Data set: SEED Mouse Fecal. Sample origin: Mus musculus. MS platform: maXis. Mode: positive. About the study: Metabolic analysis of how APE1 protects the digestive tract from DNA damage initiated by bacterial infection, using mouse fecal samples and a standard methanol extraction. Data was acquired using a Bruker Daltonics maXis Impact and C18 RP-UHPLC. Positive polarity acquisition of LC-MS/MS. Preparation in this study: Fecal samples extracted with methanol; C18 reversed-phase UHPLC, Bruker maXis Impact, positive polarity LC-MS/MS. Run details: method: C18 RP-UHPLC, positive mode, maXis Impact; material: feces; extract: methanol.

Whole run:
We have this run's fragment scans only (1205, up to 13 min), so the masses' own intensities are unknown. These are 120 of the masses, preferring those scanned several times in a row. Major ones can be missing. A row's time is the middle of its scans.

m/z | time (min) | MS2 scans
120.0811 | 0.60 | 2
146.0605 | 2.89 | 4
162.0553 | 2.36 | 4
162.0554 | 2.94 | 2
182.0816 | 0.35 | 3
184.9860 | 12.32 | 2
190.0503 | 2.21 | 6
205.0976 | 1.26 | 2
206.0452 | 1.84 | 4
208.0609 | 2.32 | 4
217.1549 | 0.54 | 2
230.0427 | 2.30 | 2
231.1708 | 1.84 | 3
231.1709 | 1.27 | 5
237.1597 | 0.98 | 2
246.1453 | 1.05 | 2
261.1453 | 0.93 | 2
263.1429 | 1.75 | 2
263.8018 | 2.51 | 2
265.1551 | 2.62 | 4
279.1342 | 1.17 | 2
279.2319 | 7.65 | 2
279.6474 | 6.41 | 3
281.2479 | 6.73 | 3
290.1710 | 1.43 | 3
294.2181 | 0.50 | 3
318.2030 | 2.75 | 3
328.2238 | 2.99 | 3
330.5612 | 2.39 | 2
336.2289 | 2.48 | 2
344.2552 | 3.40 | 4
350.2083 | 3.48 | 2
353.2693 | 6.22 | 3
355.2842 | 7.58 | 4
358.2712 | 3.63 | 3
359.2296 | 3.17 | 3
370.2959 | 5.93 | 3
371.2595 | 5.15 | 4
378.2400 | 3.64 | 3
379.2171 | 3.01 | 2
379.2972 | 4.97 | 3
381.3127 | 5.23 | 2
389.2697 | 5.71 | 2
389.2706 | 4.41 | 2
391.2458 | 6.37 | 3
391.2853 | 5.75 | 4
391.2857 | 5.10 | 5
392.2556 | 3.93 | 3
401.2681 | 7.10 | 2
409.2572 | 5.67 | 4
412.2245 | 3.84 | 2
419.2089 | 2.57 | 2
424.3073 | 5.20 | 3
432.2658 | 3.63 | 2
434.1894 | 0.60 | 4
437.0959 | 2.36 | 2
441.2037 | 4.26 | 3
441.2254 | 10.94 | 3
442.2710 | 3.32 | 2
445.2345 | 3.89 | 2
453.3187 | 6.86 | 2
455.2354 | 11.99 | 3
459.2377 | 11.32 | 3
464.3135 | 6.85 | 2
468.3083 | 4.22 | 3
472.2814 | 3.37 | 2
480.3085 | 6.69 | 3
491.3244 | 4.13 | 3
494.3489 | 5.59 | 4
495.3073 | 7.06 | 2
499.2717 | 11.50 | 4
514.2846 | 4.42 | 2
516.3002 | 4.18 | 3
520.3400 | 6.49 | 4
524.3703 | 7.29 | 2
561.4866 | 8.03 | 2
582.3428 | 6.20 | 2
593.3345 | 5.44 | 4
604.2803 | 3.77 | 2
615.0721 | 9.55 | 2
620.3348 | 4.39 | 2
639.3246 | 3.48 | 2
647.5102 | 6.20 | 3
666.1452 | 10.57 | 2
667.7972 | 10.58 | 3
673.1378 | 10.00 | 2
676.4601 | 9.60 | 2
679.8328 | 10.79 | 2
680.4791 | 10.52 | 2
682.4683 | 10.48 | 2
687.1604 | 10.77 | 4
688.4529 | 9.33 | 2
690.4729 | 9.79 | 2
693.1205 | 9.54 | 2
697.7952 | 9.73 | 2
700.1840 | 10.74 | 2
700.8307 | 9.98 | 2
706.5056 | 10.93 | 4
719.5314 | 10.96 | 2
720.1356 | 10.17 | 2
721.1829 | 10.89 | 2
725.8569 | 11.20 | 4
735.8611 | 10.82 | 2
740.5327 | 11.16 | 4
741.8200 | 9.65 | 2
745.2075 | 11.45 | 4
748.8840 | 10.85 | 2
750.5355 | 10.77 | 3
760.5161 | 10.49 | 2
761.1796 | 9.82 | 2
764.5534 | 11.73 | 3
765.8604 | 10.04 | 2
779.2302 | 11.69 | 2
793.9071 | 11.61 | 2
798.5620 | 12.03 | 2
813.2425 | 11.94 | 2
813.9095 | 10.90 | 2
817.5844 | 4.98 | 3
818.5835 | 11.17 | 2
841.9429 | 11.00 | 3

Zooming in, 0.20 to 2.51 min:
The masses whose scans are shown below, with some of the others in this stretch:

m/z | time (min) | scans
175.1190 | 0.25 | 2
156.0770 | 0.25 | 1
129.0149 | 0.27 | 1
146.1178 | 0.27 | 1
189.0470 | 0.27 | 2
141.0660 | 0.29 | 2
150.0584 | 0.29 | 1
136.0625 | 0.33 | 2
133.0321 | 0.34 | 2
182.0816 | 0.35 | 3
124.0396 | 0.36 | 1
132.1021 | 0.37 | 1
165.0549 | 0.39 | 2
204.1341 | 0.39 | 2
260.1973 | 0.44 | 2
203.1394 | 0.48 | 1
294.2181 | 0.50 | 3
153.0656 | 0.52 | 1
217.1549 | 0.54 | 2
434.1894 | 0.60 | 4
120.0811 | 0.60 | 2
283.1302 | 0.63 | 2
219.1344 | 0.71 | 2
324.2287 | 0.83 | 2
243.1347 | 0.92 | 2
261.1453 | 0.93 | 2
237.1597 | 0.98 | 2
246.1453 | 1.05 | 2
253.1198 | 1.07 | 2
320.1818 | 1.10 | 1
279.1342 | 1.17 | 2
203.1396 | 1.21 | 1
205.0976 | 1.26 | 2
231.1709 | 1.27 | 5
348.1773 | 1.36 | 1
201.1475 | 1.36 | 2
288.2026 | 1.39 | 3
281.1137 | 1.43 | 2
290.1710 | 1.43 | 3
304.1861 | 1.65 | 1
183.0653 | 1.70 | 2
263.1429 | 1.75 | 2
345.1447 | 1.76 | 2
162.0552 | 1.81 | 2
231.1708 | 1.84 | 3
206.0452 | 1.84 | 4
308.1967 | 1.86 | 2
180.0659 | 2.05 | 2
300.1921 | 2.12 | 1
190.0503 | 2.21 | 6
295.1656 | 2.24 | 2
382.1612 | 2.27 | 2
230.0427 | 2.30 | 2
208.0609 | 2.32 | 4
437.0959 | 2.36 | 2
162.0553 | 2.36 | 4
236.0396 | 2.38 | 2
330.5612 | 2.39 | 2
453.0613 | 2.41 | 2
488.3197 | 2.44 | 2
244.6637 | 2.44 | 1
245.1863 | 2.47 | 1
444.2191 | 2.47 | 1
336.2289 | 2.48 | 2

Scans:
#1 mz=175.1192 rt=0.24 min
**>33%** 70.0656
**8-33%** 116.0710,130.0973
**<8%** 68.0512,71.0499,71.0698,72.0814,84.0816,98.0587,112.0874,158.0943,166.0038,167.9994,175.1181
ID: [M+H]+ of C6H14N4O2, probably Arginine, NC(N)=NCCCC(N)C(=O)O.
Annotated peaks: 70.0656: C4H8N+; 84.0816: C5H10N+; 112.0874: C5H10N3+; 116.0710: C5H10NO2+; 130.0973: C5H12N3O+; 175.1181: C6H15N4O2+ (precursor)
Ranked candidates for C6H14N4O2 [M+H]+: Arginine, NC(N)=NCCCC(N)C(=O)O (0.84); other (0.16)

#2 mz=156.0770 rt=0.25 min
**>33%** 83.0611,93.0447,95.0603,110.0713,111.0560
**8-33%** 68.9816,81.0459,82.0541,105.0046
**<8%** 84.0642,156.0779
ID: [M+H]+ of histidine (C6H9N3O2); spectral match. NC(Cc1cnc[nH]1)C(=O)O.
Annotated peaks: 81.0459: C4H5N2+; 83.0611: C4H7N2+; 93.0447: C5H5N2+; 95.0603: C5H7N2+; 110.0713: C5H8N3+ histidine immonium; 111.0560: C5H7N2O+; 156.0779: C6H10N3O2+ (precursor)

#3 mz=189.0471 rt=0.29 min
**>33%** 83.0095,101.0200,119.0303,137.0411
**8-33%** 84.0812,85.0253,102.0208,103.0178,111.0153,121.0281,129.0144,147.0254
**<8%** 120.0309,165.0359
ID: Unknown.

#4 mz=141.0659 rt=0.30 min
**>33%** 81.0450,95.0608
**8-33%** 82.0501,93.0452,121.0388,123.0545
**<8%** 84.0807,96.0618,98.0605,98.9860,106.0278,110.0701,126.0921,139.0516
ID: Ion C6H9N2O2+, likely [M+H]+ of C6H8N2O2; structure open. A better scan would help confirm this.
Annotated peaks: 81.0450: C4H5N2+; 93.0452: C5H5N2+; 95.0608: C5H7N2+; 98.0605: C5H8NO+
Ranked candidates for C6H8N2O2 [M+H]+: imidazole propionate, O=C(O)CCc1c[nH]cn1 (0.32); 1-hydroxy-3-(1H-imidazol-4-yl)propan-2-one, O=C(CO)Cc1c[nH]cn1 (0.03); other (0.65)

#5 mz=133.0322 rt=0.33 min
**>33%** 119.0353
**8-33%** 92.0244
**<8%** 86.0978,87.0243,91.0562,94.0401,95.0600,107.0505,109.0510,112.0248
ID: Best ion formula, uncertain: C5H9O2S+. Another ion of the same compound would help confirm this. Much of the strong signal is not assigned to this ion.

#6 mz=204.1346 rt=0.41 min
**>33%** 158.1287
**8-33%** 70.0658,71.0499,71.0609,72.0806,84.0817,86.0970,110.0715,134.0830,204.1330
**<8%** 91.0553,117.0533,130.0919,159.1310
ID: Ion C8H18N3O3+, likely [M+H]+ of C8H17N3O3; structure open.
Annotated peaks: 70.0658: C4H8N+; 71.0499: C4H7O+; 71.0609: C3H7N2+; 72.0806: C4H10N+; 84.0817: C5H10N+; 86.0970: C5H12N+; 91.0553: C7H7+; 110.0715: C5H8N3+; 158.1287: C7H16N3O+; 204.1330: C8H18N3O3+ (precursor)

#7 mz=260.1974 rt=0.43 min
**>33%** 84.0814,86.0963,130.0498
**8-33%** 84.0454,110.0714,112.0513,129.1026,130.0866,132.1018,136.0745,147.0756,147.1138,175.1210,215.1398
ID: Ion C12H26N3O3+, likely [M+H]+ of C12H25N3O3; structure open.
Annotated peaks: 84.0454: C4H6NO+; 84.0814: C5H10N+; 86.0963: C5H12N+; 110.0714: C5H8N3+; 112.0513: C4H6N3O+; 129.1026: C6H13N2O+; 130.0498: C5H8NO3+; 130.0866: C6H12NO2+; 132.1018: C6H14NO2+; 147.1138: C6H15N2O2+; 215.1398: C10H19N2O3+
Ranked candidates for C12H25N3O3 [M+H]+: Lysyl-Isoleucine, CCC(C)C(NC(=O)C(N)CCCCN)C(=O)O (0.09); isoleucyl-lysine, CCC(C)C(N)C(=O)NC(CCCCN)C(=O)O (0.05); H-Lys-Leu-OH, CC(C)CC(NC(=O)C(N)CCCCN)C(=O)O (0.05); 6-amino-2-(2-aminohexanoylamino)hexanoic acid, CCCCC(N)C(=O)NC(CCCCN)C(=O)O (0.03); other (0.78)

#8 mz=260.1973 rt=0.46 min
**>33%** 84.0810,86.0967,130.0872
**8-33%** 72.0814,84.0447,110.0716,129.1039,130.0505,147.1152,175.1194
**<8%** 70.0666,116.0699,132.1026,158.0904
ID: Best ion formula, uncertain: C12H26N3O3+.
Annotated peaks: 72.0814: C4H10N+; 84.0447: C4H6NO+; 84.0810: C5H10N+; 86.0967: C5H12N+; 110.0716: C5H8N3+; 130.0505: C5H8NO3+; 130.0872: C6H12NO2+; 132.1026: C6H14NO2+

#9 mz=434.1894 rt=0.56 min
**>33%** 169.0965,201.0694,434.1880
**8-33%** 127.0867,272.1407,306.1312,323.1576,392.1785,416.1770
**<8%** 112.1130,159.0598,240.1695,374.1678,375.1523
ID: Ion C17H32N5O4S2+, likely [M+H]+ of C17H31N5O4S2; structure open.
Annotated peaks: 112.1130: C7H14N+; 127.0867: C6H11N2O+; 159.0598: C6H11N2OS+; 169.0965: C6H11N5O+•; 306.1312: C12H24N3O2S2+; 323.1576: C12H27N4O2S2+; 374.1678: C15H28N5O2S2+; 375.1523: C15H27N4O3S2+; 392.1785: C15H30N5O3S2+; 434.1880: C17H32N5O4S2+ (precursor)

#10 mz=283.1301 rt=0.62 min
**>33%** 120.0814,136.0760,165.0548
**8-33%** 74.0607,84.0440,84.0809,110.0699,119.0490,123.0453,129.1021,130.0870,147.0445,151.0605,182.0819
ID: Ion C13H19N2O5+, likely [M+H]+ of C13H18N2O5; structure open.
Annotated peaks: 74.0607: C3H8NO+; 84.0440: C4H6NO+; 84.0809: C5H10N+; 119.0490: C8H7O+; 120.0814: C8H10N+; 123.0453: C7H7O2+; 129.1021: C6H13N2O+; 130.0870: C6H12NO2+; 136.0760: C8H10NO+; 147.0445: C9H7O2+; 151.0605: C5H11O5+; 165.0548: C9H9O3+; 182.0819: C9H12NO3+
Ranked candidates for C13H18N2O5 [M+H]+: Thr-Tyr, CC(O)C(N)C(=O)NC(Cc1ccc(O)cc1)C(=O)O (0.47); CC(OC(=O)C(N)Cc1ccc(O)cc1)C(N)C(=O)O (0.03); other (0.50)

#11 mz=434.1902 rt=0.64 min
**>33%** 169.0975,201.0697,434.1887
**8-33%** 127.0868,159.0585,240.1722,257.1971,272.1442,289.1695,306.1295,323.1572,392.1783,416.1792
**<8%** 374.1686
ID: Ion C17H32N5O4S2+, likely [M+H]+ of C17H31N5O4S2; structure open.
Annotated peaks: 127.0868: C6H11N2O+; 159.0585: C6H11N2OS+; 169.0975: C8H13N2O2+; 240.1722: C12H22N3O2+; 257.1971: C12H25N4O2+; 272.1442: C12H22N3O2S+; 289.1695: C12H25N4O2S+; 306.1295: C15H20N3O2S+; 323.1572: C12H27N4O2S2+; 374.1686: C15H28N5O2S2+; 392.1783: C15H30N5O3S2+; 416.1792: C17H30N5O3S2+; 434.1887: C17H32N5O4S2+ (precursor)

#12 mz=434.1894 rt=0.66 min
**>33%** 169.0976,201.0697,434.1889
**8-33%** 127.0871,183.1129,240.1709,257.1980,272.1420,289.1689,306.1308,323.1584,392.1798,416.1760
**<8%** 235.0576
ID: Ion C17H32N5O4S2+, likely [M+H]+ of C17H31N5O4S2; structure open.
Annotated peaks: 127.0871: C6H11N2O+; 169.0976: C8H13N2O2+; 183.1129: C9H15N2O2+; 240.1709: C12H22N3O2+; 257.1980: C12H25N4O2+; 272.1420: C12H22N3O2S+; 289.1689: C12H25N4O2S+; 306.1308: C12H24N3O2S2+; 323.1584: C12H27N4O2S2+; 392.1798: C15H30N5O3S2+; 434.1889: C17H32N5O4S2+ (precursor)

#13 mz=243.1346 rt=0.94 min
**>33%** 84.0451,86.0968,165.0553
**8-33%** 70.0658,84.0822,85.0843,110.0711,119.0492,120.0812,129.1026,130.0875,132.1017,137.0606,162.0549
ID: Best ion formula, uncertain: C11H19N2O4+.
Annotated peaks: 70.0658: C4H8N+; 84.0451: C4H6NO+; 86.0968: C5H12N+; 119.0492: C8H7O+; 120.0812: C8H10N+; 129.1026: C6H13N2O+; 130.0875: C6H12NO2+; 132.1017: C6H14NO2+; 137.0606: C8H9O2+; 162.0549: C9H8NO2+; 165.0553: C9H9O3+

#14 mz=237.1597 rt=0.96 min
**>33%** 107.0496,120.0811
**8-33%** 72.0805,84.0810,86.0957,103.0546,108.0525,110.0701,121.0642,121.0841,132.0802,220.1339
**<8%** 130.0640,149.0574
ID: [M+H]+ of C13H20N2O2; best candidate, uncertain: N-(4-aminobutyl)-3-(4-hydroxyphenyl)propanimidic acid, NCCCCNC(=O)CCc1ccc(O)cc1.
Annotated peaks: 72.0805: C4H10N+; 84.0810: C5H10N+; 86.0957: C5H12N+; 103.0546: C8H7+; 107.0496: C7H7O+; 120.0811: C8H10N+; 121.0642: C8H9O+; 220.1339: C13H18NO2+
Ranked candidates for C13H20N2O2 [M+H]+: N-(4-aminobutyl)-3-(4-hydroxyphenyl)propanimidic acid, NCCCCNC(=O)CCc1ccc(O)cc1 (0.53); N-(4-aminobutyl)-3-(2-hydroxyphenyl)propanamide, NCCCCNC(=O)CCc1ccccc1O (0.03); other (0.44)

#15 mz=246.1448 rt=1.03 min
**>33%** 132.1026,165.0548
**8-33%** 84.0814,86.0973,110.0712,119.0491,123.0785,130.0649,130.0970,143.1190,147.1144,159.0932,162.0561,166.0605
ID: Fragments with one fitting formula: 143.1190 C7H15N2O+, 132.1026 C6H14NO2+, 130.0970 C5H12N3O+, 110.0712 C5H8N3+, 86.0973 C5H12N+, 84.0814 C5H10N+.

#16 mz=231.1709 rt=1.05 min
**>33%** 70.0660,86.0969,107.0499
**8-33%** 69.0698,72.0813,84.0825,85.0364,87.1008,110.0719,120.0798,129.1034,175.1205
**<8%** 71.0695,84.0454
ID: Ion C11H23N2O3+, likely [M+H]+ of C11H22N2O3; structure open.
Annotated peaks: 69.0698: C5H9+; 70.0660: C4H8N+; 72.0813: C4H10N+; 84.0454: C4H6NO+; 86.0969: C5H12N+; 107.0499: C7H7O+; 129.1034: C6H13N2O+
Ranked candidates for C11H22N2O3 [M+H]+: H-Ile-Val-OH, CCC(C)C(N)C(=O)NC(C(=O)O)C(C)C (0.13); 2-[(2-amino-3-methylpentanoyl)amino]pentanoic acid, CCCC(NC(=O)C(N)C(C)CC)C(=O)O (in silico) (0.06); Leucylvaline, CC(C)CC(N)C(=O)NC(C(=O)O)C(C)C (0.04); other (0.77)

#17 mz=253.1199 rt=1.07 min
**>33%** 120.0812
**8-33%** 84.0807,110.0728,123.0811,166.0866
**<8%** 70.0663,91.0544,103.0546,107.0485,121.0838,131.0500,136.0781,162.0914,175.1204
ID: Ion C12H17N2O4+, likely [M+H]+ of C12H16N2O4; structure open.
Annotated peaks: 70.0663: C4H8N+; 84.0807: C5H10N+; 91.0544: C7H7+; 103.0546: C8H7+; 120.0812: C8H10N+; 123.0811: C8H11O+; 162.0914: C10H12NO+; 166.0866: C9H12NO2+

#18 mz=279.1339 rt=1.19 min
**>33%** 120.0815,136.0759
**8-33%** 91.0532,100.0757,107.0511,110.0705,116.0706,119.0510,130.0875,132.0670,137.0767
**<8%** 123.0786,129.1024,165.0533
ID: [M+H]+ of C14H18N2O4; a weak lead is tyrosyl-proline, NC(Cc1ccc(O)cc1)C(=O)N1CCCC1C(=O)O or something close to it. Likely class: Carboxylic acids and derivatives.
Annotated peaks: 100.0757: C5H10NO+; 116.0706: C5H10NO2+; 120.0815: C8H10N+; 129.1024: C6H13N2O+; 130.0875: C6H12NO2+; 136.0759: C8H10NO+

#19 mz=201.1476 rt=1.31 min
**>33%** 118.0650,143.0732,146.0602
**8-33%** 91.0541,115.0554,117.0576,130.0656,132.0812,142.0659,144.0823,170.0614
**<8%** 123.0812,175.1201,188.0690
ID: No confident match or formula.

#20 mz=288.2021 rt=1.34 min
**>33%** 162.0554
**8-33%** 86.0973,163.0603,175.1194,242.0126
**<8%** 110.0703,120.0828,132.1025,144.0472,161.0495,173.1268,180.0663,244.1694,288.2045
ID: Fragments with one fitting formula: 86.0973 C5H12N+.

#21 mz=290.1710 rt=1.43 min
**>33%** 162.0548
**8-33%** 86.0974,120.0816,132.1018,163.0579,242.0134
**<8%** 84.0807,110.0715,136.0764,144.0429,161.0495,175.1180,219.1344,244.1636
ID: Ion C12H24N3O5+, likely [M+H]+ of C12H23N3O5; structure open.
Annotated peaks: 84.0807: C5H10N+; 86.0974: C5H12N+; 110.0715: C5H8N3+; 120.0816: C8H10N+; 132.1018: C6H14NO2+; 136.0764: C8H10NO+; 162.0548: C9H8NO2+; 219.1344: C9H19N2O4+
Ranked candidates for C12H23N3O5 [M+H]+: Ser-Ala-Ile, CCC(C)C(NC(=O)C(C)NC(=O)C(N)CO)C(=O)O (0.06); Ser-Ala-Leu, CC(C)CC(NC(=O)C(C)NC(=O)C(N)CO)C(=O)O (0.05); other (0.89)

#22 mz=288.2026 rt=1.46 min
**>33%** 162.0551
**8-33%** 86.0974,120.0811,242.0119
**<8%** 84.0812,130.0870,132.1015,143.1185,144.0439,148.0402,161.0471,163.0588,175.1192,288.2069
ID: Fragments with one fitting formula: 143.1185 C7H15N2O+, 86.0974 C5H12N+.

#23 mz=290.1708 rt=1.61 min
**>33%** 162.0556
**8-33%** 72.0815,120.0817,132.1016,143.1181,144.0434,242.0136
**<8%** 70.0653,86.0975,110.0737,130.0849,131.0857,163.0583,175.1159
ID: Ion C12H24N3O5+, likely [M+H]+ of C12H23N3O5; structure open.
Annotated peaks: 70.0653: C4H8N+; 72.0815: C4H10N+; 86.0975: C5H12N+; 120.0817: C8H10N+; 131.0857: C10H11+; 132.1016: C6H14NO2+; 143.1181: C7H15N2O+; 162.0556: C9H8NO2+
Ranked candidates for C12H23N3O5 [M+H]+: Ser-Ala-Ile, CCC(C)C(NC(=O)C(C)NC(=O)C(N)CO)C(=O)O (0.06); Ser-Ala-Leu, CC(C)CC(NC(=O)C(C)NC(=O)C(N)CO)C(=O)O (0.05); other (0.89)

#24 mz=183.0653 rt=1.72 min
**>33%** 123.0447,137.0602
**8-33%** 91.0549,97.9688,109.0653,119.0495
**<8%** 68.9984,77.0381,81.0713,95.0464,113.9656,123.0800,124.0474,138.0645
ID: Ion C9H11O4+, likely [M+H]+ of C9H10O4; structure open.
Annotated peaks: 91.0549: C7H7+; 109.0653: C7H9O+; 119.0495: C8H7O+; 123.0447: C7H7O2+; 137.0602: C8H9O2+
Ranked candidates for C9H10O4 [M+H]+: 3,5-Dihydroxyphenylpropionoic acid, O=C(O)CCc1cc(O)cc(O)c1 (0.29); O=C(O)CCC1=CC(=O)C(O)C=C1 (in silico) (0.03); Hydroxyphenyllactic acid, O=C(O)C(O)Cc1ccc(O)cc1 (0.03); other (0.65)

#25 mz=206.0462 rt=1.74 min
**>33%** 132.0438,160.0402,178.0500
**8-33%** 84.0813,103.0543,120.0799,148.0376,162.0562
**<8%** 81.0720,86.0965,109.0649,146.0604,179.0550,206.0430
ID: Best ion formula, uncertain: C10H8NO4+. A better scan would help confirm this.
Annotated peaks: 103.0543: C8H7+; 160.0402: C9H6NO2+; 162.0562: C9H8NO2+; 178.0500: C9H8NO3+
Ranked candidates for C10H7NO4 [M+H]+: xanthurenic acid, O=C(O)c1cc(O)c2cccc(O)c2n1 (0.40); other (0.60)

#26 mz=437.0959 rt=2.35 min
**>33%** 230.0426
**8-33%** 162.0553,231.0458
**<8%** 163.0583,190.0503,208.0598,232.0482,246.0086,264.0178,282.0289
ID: Best ion formula, uncertain: C20H18N2NaO8+.
Annotated peaks: 162.0553: C9H8NO2+; 230.0426: C10H9NNaO4+

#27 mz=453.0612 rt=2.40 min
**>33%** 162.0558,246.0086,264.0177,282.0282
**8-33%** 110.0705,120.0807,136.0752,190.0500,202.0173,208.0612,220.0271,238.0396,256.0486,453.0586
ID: Fragments with one fitting formula: 120.0807 C8H10N+.

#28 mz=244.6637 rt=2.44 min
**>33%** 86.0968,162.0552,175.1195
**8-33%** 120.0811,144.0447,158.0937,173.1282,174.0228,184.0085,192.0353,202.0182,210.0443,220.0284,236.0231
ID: Not annotated.

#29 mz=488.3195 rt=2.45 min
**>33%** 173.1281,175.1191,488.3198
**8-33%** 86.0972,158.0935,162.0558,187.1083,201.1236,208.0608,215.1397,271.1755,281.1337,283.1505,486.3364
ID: Best ion formula, uncertain: C21H42N7O6+.
Annotated peaks: 86.0972: C5H12N+; 158.0935: C6H12N3O2+; 162.0558: C9H8NO2+; 175.1191: C6H15N4O2+; 187.1083: C8H15N2O3+; 201.1236: C9H17N2O3+; 208.0608: C10H10NO4+; 215.1397: C10H19N2O3+; 271.1755: C10H21N7O2+•; 488.3198: C21H42N7O6+ (precursor)

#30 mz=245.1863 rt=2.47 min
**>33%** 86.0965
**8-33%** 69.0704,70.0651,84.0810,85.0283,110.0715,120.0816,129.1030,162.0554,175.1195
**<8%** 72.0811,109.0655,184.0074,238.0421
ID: Ion C12H25N2O3+, likely [M+H]+ of C12H24N2O3; structure open. Likely class: Carboxylic acids and derivatives.
Annotated peaks: 69.0704: C5H9+; 70.0651: C4H8N+; 72.0811: C4H10N+; 84.0810: C5H10N+; 85.0283: C4H5O2+; 86.0965: C5H12N+; 109.0655: C7H9O+; 120.0816: C8H10N+; 129.1030: C6H13N2O+

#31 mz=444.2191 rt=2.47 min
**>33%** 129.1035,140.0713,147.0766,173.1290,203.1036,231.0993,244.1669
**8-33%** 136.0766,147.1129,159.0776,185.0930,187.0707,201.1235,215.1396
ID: Candidate ion formulas, none certain: C16H34N3O11+, score 0.16. Fragments with one fitting formula: 147.1129 C6H15N2O2+, 147.0766 C5H11N2O3+, 140.0713 C7H10NO2+, 136.0766 C8H10NO+, 129.1035 C6H13N2O+.

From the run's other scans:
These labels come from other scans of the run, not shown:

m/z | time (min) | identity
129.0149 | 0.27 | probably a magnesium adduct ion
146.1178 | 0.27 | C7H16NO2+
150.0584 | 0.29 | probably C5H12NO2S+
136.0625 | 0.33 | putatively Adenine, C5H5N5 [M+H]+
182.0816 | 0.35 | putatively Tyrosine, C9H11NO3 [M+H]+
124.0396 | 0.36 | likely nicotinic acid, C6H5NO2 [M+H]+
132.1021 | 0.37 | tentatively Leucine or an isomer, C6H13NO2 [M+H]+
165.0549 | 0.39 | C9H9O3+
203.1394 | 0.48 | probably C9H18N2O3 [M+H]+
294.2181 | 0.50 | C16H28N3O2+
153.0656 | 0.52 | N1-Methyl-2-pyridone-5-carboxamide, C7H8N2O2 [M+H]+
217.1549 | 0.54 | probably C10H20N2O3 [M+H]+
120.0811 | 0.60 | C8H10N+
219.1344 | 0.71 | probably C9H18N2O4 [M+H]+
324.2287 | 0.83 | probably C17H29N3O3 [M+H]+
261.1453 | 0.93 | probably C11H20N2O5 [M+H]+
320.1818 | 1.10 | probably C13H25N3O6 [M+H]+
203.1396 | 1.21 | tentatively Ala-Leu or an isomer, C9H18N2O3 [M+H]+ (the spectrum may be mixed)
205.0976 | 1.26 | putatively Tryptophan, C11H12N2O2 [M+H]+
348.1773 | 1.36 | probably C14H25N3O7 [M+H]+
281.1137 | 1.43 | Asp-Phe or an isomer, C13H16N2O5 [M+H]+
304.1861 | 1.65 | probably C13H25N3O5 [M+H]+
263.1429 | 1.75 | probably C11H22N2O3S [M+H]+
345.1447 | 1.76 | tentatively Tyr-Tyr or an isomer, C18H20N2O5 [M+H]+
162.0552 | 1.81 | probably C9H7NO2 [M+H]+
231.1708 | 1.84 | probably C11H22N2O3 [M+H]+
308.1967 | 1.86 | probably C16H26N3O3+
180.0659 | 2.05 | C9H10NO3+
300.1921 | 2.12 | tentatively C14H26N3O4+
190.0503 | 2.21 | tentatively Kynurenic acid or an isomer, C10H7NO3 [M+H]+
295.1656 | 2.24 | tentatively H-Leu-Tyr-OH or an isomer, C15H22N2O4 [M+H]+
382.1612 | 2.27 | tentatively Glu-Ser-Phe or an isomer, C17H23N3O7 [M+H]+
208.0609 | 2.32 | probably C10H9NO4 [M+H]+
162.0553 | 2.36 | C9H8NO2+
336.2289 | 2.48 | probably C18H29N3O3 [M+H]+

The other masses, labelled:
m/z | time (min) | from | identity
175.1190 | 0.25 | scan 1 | likely Arginine, C6H14N4O2 [M+H]+
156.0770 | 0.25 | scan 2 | putatively histidine, C6H9N3O2 [M+H]+
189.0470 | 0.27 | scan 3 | unknown
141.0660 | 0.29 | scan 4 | probably C6H8N2O2 [M+H]+
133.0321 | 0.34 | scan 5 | tentatively C5H9O2S+ (the spectrum may be mixed)
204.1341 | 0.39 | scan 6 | probably C8H17N3O3 [M+H]+
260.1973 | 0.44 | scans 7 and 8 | probably C12H25N3O3 [M+H]+
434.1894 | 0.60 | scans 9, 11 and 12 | probably C17H31N5O4S2 [M+H]+
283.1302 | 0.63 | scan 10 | probably C13H18N2O5 [M+H]+
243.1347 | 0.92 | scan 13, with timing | probably [M+H-H2O]+ of the molecule that gives 261.1453 (C11H20N2O5)
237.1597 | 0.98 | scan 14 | tentatively N-(4-aminobutyl)-3-(4-hydroxyphenyl)propanimidic acid, C13H20N2O2 [M+H]+
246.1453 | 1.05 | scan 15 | unknown
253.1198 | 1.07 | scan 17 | probably C12H16N2O4 [M+H]+
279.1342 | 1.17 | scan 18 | tentatively tyrosyl-proline or an isomer, C14H18N2O4 [M+H]+
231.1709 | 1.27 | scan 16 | probably C11H22N2O3 [M+H]+
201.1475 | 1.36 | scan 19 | unknown
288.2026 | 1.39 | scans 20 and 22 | unknown
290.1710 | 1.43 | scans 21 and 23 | probably C12H23N3O5 [M+H]+
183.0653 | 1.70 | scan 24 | probably C9H10O4 [M+H]+
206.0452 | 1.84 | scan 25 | tentatively C10H8NO4+
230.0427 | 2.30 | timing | probably [M+Na]+ of the molecule that gives 208.0609 (C10H9NO4)
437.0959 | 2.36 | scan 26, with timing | probably [2M+Na]+ of the molecule that gives 208.0609 (C10H9NO4)
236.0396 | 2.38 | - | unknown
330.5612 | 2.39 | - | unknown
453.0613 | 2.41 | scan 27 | unknown
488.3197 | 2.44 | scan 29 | tentatively C21H42N7O6+
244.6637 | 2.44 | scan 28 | unknown
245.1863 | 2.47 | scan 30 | probably C12H24N2O3 [M+H]+
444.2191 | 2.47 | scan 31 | unknown

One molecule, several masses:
- At 0.93 min, 2 masses probably come from one molecule, C11H20N2O5: 261.1453 [M+H]+ and 243.1347 [M+H-H2O]+.
- At 2.32 min, 3 masses probably come from one molecule, C10H9NO4: 208.0609 [M+H]+, 230.0427 [M+Na]+ and 437.0959 [2M+Na]+.